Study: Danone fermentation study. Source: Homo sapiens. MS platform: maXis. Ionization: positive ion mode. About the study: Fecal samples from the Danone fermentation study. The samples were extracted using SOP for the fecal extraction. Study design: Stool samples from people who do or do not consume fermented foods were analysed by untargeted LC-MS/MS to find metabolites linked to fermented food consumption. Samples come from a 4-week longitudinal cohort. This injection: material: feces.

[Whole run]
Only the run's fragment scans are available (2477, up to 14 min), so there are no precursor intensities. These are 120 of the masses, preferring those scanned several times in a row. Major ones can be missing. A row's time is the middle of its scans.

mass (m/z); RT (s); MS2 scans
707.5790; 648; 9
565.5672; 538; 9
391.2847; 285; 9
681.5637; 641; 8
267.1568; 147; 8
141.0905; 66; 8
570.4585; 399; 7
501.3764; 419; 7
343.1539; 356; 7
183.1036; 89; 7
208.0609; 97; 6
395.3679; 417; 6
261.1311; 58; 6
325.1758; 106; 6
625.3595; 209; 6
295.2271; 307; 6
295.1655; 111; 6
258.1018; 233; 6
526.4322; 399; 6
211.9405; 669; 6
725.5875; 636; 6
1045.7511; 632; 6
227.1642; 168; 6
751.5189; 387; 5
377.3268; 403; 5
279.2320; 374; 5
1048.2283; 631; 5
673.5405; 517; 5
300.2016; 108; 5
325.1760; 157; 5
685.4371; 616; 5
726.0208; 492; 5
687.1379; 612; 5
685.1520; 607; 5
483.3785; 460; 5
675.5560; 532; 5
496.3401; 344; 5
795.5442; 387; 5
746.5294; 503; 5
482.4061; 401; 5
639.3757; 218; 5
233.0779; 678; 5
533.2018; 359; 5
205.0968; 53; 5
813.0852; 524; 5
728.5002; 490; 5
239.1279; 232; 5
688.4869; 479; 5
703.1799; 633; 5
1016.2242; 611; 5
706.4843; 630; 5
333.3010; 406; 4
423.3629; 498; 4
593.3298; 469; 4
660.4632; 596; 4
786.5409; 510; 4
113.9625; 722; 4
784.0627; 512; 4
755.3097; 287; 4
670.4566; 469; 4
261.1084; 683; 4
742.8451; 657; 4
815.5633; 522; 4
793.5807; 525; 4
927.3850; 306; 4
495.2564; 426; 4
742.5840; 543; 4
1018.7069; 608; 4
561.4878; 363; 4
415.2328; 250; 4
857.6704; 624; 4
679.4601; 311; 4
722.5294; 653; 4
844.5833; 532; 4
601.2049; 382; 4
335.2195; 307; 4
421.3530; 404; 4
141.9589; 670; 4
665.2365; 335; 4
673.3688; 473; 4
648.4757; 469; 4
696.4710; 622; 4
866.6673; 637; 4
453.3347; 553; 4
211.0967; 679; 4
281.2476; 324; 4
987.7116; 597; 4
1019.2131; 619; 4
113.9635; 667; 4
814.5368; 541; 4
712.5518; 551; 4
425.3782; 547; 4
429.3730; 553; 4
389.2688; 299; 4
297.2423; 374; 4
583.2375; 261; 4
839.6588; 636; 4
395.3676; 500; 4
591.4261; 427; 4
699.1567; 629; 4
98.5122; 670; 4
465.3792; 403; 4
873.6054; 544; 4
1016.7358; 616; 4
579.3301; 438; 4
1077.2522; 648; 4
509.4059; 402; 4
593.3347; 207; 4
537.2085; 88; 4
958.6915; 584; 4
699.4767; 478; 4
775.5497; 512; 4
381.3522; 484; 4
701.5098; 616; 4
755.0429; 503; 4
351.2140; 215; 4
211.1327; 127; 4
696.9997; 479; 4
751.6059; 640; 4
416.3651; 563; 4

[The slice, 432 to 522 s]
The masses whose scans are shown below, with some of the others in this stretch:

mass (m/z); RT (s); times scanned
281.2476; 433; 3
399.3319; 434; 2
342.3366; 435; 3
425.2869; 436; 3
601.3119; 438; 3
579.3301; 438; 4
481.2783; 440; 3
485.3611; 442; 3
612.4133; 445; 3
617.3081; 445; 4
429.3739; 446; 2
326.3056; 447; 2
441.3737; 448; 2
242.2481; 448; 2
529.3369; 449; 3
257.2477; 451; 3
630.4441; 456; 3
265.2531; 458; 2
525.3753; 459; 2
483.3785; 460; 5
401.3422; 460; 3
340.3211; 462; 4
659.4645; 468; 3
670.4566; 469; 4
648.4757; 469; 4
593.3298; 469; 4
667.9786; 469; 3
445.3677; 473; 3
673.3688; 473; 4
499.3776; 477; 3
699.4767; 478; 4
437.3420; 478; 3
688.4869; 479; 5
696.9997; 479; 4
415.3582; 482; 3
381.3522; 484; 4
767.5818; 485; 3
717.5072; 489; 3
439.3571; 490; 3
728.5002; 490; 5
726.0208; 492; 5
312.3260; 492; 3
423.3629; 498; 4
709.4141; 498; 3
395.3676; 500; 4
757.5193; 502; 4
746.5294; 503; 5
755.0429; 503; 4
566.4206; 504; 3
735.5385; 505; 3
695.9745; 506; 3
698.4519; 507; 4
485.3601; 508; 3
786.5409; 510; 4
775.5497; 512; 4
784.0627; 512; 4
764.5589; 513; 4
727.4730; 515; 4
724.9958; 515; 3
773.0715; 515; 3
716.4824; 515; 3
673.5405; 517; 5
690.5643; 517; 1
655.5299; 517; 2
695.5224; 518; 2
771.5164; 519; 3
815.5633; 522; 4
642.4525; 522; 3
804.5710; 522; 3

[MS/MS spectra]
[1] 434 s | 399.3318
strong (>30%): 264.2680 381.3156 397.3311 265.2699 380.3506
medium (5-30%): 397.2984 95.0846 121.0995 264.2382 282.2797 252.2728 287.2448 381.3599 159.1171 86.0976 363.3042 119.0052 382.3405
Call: Small ions: 159.1171 C12H15+.

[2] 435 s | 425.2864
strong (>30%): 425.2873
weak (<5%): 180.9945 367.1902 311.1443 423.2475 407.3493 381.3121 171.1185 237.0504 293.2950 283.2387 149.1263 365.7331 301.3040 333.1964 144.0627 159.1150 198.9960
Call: Tentative composition C22H42NaO6+. A better scan would help confirm this.

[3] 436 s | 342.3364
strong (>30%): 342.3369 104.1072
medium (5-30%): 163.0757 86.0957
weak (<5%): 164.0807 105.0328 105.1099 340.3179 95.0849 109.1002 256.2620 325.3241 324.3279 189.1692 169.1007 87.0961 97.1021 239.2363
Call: C21H44NO2+; most likely C21H43NO2 as [M+H]+. No structure assigned.
Assigned peaks: 342.3369 = C21H44NO2+ (precursor) | 104.1072 = C5H14NO+ | 86.0957 = C5H12N+
Possible structures for C21H43NO2 [M+H]+ (probability): N-[(2R)-1-hydroxy-3-methylbutan-2-yl]hexadecanamide, CCCCCCCCCCCCCCCC(=O)NC(CO)C(C)C (0.28) | CCCCCCCCCCCCCCCC(=O)NCCCCCO (in silico) (0.03) | something else (0.69)

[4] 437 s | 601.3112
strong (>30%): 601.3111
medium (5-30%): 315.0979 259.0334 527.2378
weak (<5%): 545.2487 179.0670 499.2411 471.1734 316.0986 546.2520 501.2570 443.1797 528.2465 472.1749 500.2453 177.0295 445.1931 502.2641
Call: C28H51NaO10P+; most likely C28H51O10P as [M+Na]+. No structure assigned.
Assigned peaks: 601.3111 = C28H51NaO10P+ (precursor) | 545.2487 = C24H43NaO10P+ loss of C4H8 | 528.2465 = C24H42NaO9P+• | 527.2378 = C24H41NaO9P+ loss of C4H10O | 501.2570 = C23H43NaO8P+ | 499.2411 = C23H41NaO8P+ | 443.1797 = C19H33NaO8P+ | 259.0334 = C8H13NaO6P+ | 179.0670 = C8H12NaO3+ | 177.0295 = C4H11NaO4P+

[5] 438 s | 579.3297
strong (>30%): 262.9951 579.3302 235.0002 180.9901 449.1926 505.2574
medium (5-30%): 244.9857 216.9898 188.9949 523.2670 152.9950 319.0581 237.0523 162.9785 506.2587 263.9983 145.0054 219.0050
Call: Comes out with scan 4, and the two masses fit one molecule, C28H51O10P, as [M+Na]+ there and [M+H]+ here. So this ion is probably C28H52O10P+.
Assigned peaks: 579.3302 = C28H52O10P+ (precursor) | 523.2670 = C24H44O10P+ loss of C4H8 | 505.2574 = C24H42O9P+ loss of C4H10O | 449.1926 = C20H34O9P+ | 262.9951 = C8H8O8P+ | 237.0523 = C8H14O6P+ | 235.0002 = C7H8O7P+ | 219.0050 = C7H8O6P+ | 216.9898 = C7H6O6P+ | 188.9949 = C6H6O5P+ | 180.9901 = C4H6O6P+ | 162.9785 = C4H4O5P+ | 152.9950 = C3H6O5P+ | 145.0054 = C5H6O3P+

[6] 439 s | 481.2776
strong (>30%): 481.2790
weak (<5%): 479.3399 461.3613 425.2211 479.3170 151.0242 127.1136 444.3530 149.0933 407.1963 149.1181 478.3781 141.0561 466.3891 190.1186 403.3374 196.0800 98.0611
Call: Tentative composition C24H42NaO8+. Another ion of the same compound would help confirm this.

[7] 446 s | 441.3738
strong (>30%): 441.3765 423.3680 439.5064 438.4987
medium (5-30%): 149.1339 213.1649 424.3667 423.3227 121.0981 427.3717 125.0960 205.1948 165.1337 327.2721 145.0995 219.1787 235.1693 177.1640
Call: Small ions: 125.0960 C8H13O+.

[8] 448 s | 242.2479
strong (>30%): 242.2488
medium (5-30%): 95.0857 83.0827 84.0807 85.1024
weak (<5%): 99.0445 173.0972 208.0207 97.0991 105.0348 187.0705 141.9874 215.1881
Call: Tentative composition C15H32NO+.

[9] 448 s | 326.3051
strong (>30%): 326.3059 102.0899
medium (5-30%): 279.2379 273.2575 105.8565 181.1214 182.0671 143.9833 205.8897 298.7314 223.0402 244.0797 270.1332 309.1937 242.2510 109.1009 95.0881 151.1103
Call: Ion formula C20H40NO2+; adduct and structure open.

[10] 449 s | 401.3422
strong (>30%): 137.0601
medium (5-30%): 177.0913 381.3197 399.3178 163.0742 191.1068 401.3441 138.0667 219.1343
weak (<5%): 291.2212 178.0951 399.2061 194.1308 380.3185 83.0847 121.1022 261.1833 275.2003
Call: Tentative composition C27H45O2+. A better scan would help confirm this.
Assigned peaks: 401.3441 = C27H45O2+ (precursor) | 191.1068 = C12H15O2+ | 177.0913 = C11H13O2+ | 137.0601 = C8H9O2+ | 83.0847 = C6H11+

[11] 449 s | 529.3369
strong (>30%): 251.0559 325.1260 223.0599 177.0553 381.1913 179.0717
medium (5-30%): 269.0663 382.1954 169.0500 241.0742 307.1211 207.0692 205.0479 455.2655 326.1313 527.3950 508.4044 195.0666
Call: Tentative composition C28H49O9+.
Assigned peaks: 455.2655 = C24H39O8+ loss of C4H10O | 269.0663 = C12H13O7+ | 251.0559 = C12H11O6+ | 223.0599 = C11H11O5+ | 177.0553 = C10H9O3+ | 169.0500 = C8H9O4+

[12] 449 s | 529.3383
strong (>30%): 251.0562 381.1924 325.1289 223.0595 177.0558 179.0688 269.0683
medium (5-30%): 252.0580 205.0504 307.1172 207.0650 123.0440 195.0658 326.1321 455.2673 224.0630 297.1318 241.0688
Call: Tentative composition C28H49O9+.

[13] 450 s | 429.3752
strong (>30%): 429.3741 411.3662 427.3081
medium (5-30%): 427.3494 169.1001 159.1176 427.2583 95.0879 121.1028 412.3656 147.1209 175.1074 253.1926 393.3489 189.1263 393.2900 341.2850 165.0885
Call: No confident match or formula.

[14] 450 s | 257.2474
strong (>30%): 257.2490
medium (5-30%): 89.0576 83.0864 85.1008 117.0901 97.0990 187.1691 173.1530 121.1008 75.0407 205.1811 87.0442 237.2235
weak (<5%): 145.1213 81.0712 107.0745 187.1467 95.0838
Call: C16H33O2+; most likely C16H32O2 as [M+H]+. No structure assigned.

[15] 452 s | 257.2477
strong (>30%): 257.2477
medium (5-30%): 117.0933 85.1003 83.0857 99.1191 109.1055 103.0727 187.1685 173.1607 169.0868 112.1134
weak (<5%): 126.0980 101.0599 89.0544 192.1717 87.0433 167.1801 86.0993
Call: Ion formula C16H33O2+; adduct and structure open.

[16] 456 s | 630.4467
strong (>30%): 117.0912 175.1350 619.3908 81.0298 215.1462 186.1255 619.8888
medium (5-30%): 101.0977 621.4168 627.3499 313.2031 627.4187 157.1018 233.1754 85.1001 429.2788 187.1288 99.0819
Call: Small ions: 157.1018 C12H13+, 117.0912 C6H13O2+.

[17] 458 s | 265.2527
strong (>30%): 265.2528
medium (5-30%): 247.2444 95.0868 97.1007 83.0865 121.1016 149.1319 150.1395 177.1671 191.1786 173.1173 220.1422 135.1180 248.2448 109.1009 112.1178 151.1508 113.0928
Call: Ion formula C18H33O+; adduct and structure open. A better scan would help confirm this.

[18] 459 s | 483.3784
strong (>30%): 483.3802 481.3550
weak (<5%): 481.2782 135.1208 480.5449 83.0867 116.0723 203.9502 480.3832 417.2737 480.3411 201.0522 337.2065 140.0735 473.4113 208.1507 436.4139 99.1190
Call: Tentative composition C30H52NaO3+. A better scan would help confirm this.

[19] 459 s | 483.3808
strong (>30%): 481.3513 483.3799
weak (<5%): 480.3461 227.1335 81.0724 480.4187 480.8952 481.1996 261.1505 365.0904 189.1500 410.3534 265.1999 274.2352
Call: Tentative composition C30H52NaO3+. A better scan would help confirm this.

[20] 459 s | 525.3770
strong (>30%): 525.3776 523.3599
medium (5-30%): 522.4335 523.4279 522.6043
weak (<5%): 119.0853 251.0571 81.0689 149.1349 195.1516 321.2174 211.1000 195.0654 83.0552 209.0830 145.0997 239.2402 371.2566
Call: Ion formula C28H54NaO7+; adduct and structure open. A better scan would help confirm this.

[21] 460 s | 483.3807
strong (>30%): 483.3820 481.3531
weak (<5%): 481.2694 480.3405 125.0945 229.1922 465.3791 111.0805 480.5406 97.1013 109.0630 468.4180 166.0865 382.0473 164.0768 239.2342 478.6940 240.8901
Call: Ion formula C30H52NaO3+; adduct and structure open. A better scan would help confirm this.

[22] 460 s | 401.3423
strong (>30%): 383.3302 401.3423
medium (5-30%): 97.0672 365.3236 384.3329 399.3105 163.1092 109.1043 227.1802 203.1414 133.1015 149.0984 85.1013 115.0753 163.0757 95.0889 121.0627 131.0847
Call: C27H45O2+; most likely C27H44O2 as [M+H]+. No structure assigned.
Assigned peaks: 401.3423 = C27H45O2+ (precursor) | 383.3302 = C27H43O+ loss of H2O | 227.1802 = C17H23+ | 163.0757 = C10H11O2+ | 133.1015 = C10H13+ | 131.0847 = C10H11+ | 115.0753 = C6H11O2+ | 85.1013 = C6H13+
Possible structures for C27H44O2 [M+H]+ (probability): alfacalcidol, C=C1C(=CC=C2CCCC3(C)C2CCC3C(C)CCCC(C)C)CC(O)CC1O (0.19) | cholesta-5,7-dien-3beta,4beta-diol, CC(C)CCCC(C)C1CCC2C3=CC=C4C(O)C(O)CCC4(C)C3CCC21C (0.03) | something else (0.78)

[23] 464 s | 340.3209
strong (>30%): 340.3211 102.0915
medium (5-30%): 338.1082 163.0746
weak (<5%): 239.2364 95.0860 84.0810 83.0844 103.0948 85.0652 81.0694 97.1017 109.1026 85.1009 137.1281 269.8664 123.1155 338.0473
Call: Ion formula C21H42NO2+; adduct and structure open.
Assigned peaks: 340.3211 = C21H42NO2+ (precursor) | 239.2364 = C16H31O+ | 102.0915 = C5H12NO+ | 95.0860 = C7H11+ | 84.0810 = C5H10N+

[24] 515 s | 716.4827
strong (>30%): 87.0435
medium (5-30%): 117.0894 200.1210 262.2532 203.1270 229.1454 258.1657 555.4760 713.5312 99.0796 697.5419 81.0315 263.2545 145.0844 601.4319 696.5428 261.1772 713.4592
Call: Small ions: 87.0435 C4H7O2+.

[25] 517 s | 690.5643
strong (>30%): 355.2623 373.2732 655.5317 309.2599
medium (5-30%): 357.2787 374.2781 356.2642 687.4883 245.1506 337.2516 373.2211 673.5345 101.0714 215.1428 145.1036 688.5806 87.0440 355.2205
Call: [M+NH4]+ of C42H72O6; a weak lead is CCCCCCCCC=CCCCCCCCC(=O)OC1CCC2(C)C(C1)CC(O)C1C2CC(O)C2(C)C(C(C)CCC(=O)O)CCC12 or something close to it. Likely class: Steroids and steroid derivatives. A better scan would help confirm this.
Assigned peaks: 655.5317 = C42H71O5+ loss of H2O + NH3 | 373.2732 = C24H37O3+ | 357.2787 = C24H37O2+ | 355.2623 = C24H35O2+ | 337.2516 = C24H33O+ | 215.1428 = C15H19O+ | 87.0440 = C4H7O2+

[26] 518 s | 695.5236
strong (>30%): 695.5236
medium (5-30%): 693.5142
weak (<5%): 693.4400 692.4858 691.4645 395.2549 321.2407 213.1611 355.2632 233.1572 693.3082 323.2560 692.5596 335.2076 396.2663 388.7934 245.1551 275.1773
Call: Elutes with scan 25, and together they fit one molecule, C42H72O6, as [M+NH4]+ there and [M+Na]+ here. That would make the ion C42H72NaO6+.

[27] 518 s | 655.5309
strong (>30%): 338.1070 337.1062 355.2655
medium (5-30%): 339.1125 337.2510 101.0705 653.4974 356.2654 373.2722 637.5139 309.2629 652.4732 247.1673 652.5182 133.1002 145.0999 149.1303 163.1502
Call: Ion formula C42H71O5+; adduct and structure open. A better scan would help confirm this.

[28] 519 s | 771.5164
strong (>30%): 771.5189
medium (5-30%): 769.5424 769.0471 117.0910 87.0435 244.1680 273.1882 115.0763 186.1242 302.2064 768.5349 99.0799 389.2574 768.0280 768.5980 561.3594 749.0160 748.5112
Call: Small ions: 117.0910 C6H13O2+, 87.0435 C4H7O2+.

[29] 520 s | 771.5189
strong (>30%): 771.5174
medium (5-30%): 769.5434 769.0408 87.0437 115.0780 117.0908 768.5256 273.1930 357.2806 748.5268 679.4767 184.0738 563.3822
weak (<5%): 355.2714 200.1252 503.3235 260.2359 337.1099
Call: Small ions: 117.0908 C6H13O2+, 87.0437 C4H7O2+.

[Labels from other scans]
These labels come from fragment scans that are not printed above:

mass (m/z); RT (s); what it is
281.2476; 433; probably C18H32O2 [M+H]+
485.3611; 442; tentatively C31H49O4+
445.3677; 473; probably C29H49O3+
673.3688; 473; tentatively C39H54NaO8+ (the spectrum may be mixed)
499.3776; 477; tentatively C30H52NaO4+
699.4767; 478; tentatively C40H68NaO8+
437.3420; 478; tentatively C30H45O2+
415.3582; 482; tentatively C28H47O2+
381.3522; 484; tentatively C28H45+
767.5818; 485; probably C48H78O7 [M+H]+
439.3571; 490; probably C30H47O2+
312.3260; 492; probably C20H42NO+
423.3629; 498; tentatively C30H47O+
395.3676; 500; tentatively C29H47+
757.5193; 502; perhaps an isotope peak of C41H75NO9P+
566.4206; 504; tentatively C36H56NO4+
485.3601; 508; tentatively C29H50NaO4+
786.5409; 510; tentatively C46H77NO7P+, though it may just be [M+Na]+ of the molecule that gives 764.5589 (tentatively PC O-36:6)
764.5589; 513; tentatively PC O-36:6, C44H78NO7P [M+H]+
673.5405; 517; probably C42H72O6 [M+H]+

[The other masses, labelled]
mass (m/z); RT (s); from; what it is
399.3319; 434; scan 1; no label
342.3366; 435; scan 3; probably C21H43NO2 [M+H]+
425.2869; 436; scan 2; tentatively C22H42NaO6+
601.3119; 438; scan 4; probably C28H51O10P [M+Na]+
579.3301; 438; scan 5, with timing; probably [M+H]+ of the molecule that gives 601.3119 (C28H51O10P)
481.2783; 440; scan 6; tentatively C24H42NaO8+
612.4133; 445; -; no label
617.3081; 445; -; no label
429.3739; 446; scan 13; no label
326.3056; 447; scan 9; probably C20H40NO2+
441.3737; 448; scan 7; no label
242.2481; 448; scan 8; tentatively C15H32NO+
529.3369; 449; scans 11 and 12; tentatively C28H49O9+
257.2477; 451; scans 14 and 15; probably C16H32O2 [M+H]+
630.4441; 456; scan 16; no label
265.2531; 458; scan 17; probably C18H33O+
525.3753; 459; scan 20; probably C28H54NaO7+
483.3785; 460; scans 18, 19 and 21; tentatively C30H52NaO3+
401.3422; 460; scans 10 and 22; probably C27H44O2 [M+H]+
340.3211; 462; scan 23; C21H42NO2+
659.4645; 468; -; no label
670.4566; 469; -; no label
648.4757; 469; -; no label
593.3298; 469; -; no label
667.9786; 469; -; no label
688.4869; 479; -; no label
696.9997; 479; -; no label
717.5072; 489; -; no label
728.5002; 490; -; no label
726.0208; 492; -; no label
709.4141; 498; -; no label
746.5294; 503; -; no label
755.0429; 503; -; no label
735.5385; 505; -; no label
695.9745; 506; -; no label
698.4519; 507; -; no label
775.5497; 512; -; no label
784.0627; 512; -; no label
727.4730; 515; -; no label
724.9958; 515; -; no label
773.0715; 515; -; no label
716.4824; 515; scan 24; no label
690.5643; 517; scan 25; tentatively CCCCCCCCC=CCCCCCCCC(=O)OC1CCC2(C)C(C1)CC(O)C1C2CC(O)C2(C)C(C(C)CCC(=O)O)CCC12 or an isomer, C42H72O6 [M+NH4]+
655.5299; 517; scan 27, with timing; probably [M+H-H2O]+ of the molecule that gives 673.5405 (C42H72O6)
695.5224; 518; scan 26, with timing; probably [M+Na]+ of the molecule that gives 690.5643 (C42H72O6)
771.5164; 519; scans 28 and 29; no label
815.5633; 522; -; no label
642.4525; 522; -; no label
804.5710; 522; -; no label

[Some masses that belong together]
- At 438 s, 2 masses probably come from one molecule, C28H51O10P: 601.3119 [M+Na]+ and 579.3301 [M+H]+.
- At 517 s, 2 masses probably come from one molecule, C42H72O6: 673.5405 [M+H]+ and 655.5299 [M+H-H2O]+.
- At 517 s, 2 masses probably come from one molecule, tentatively CCCCCCCCC=CCCCCCCCC(=O)OC1CCC2(C)C(C1)CC(O)C1C2CC(O)C2(C)C(C(C)CCC(=O)O)CCC12 or an isomer (C42H72O6): 690.5643 [M+NH4]+ and 695.5224 [M+Na]+.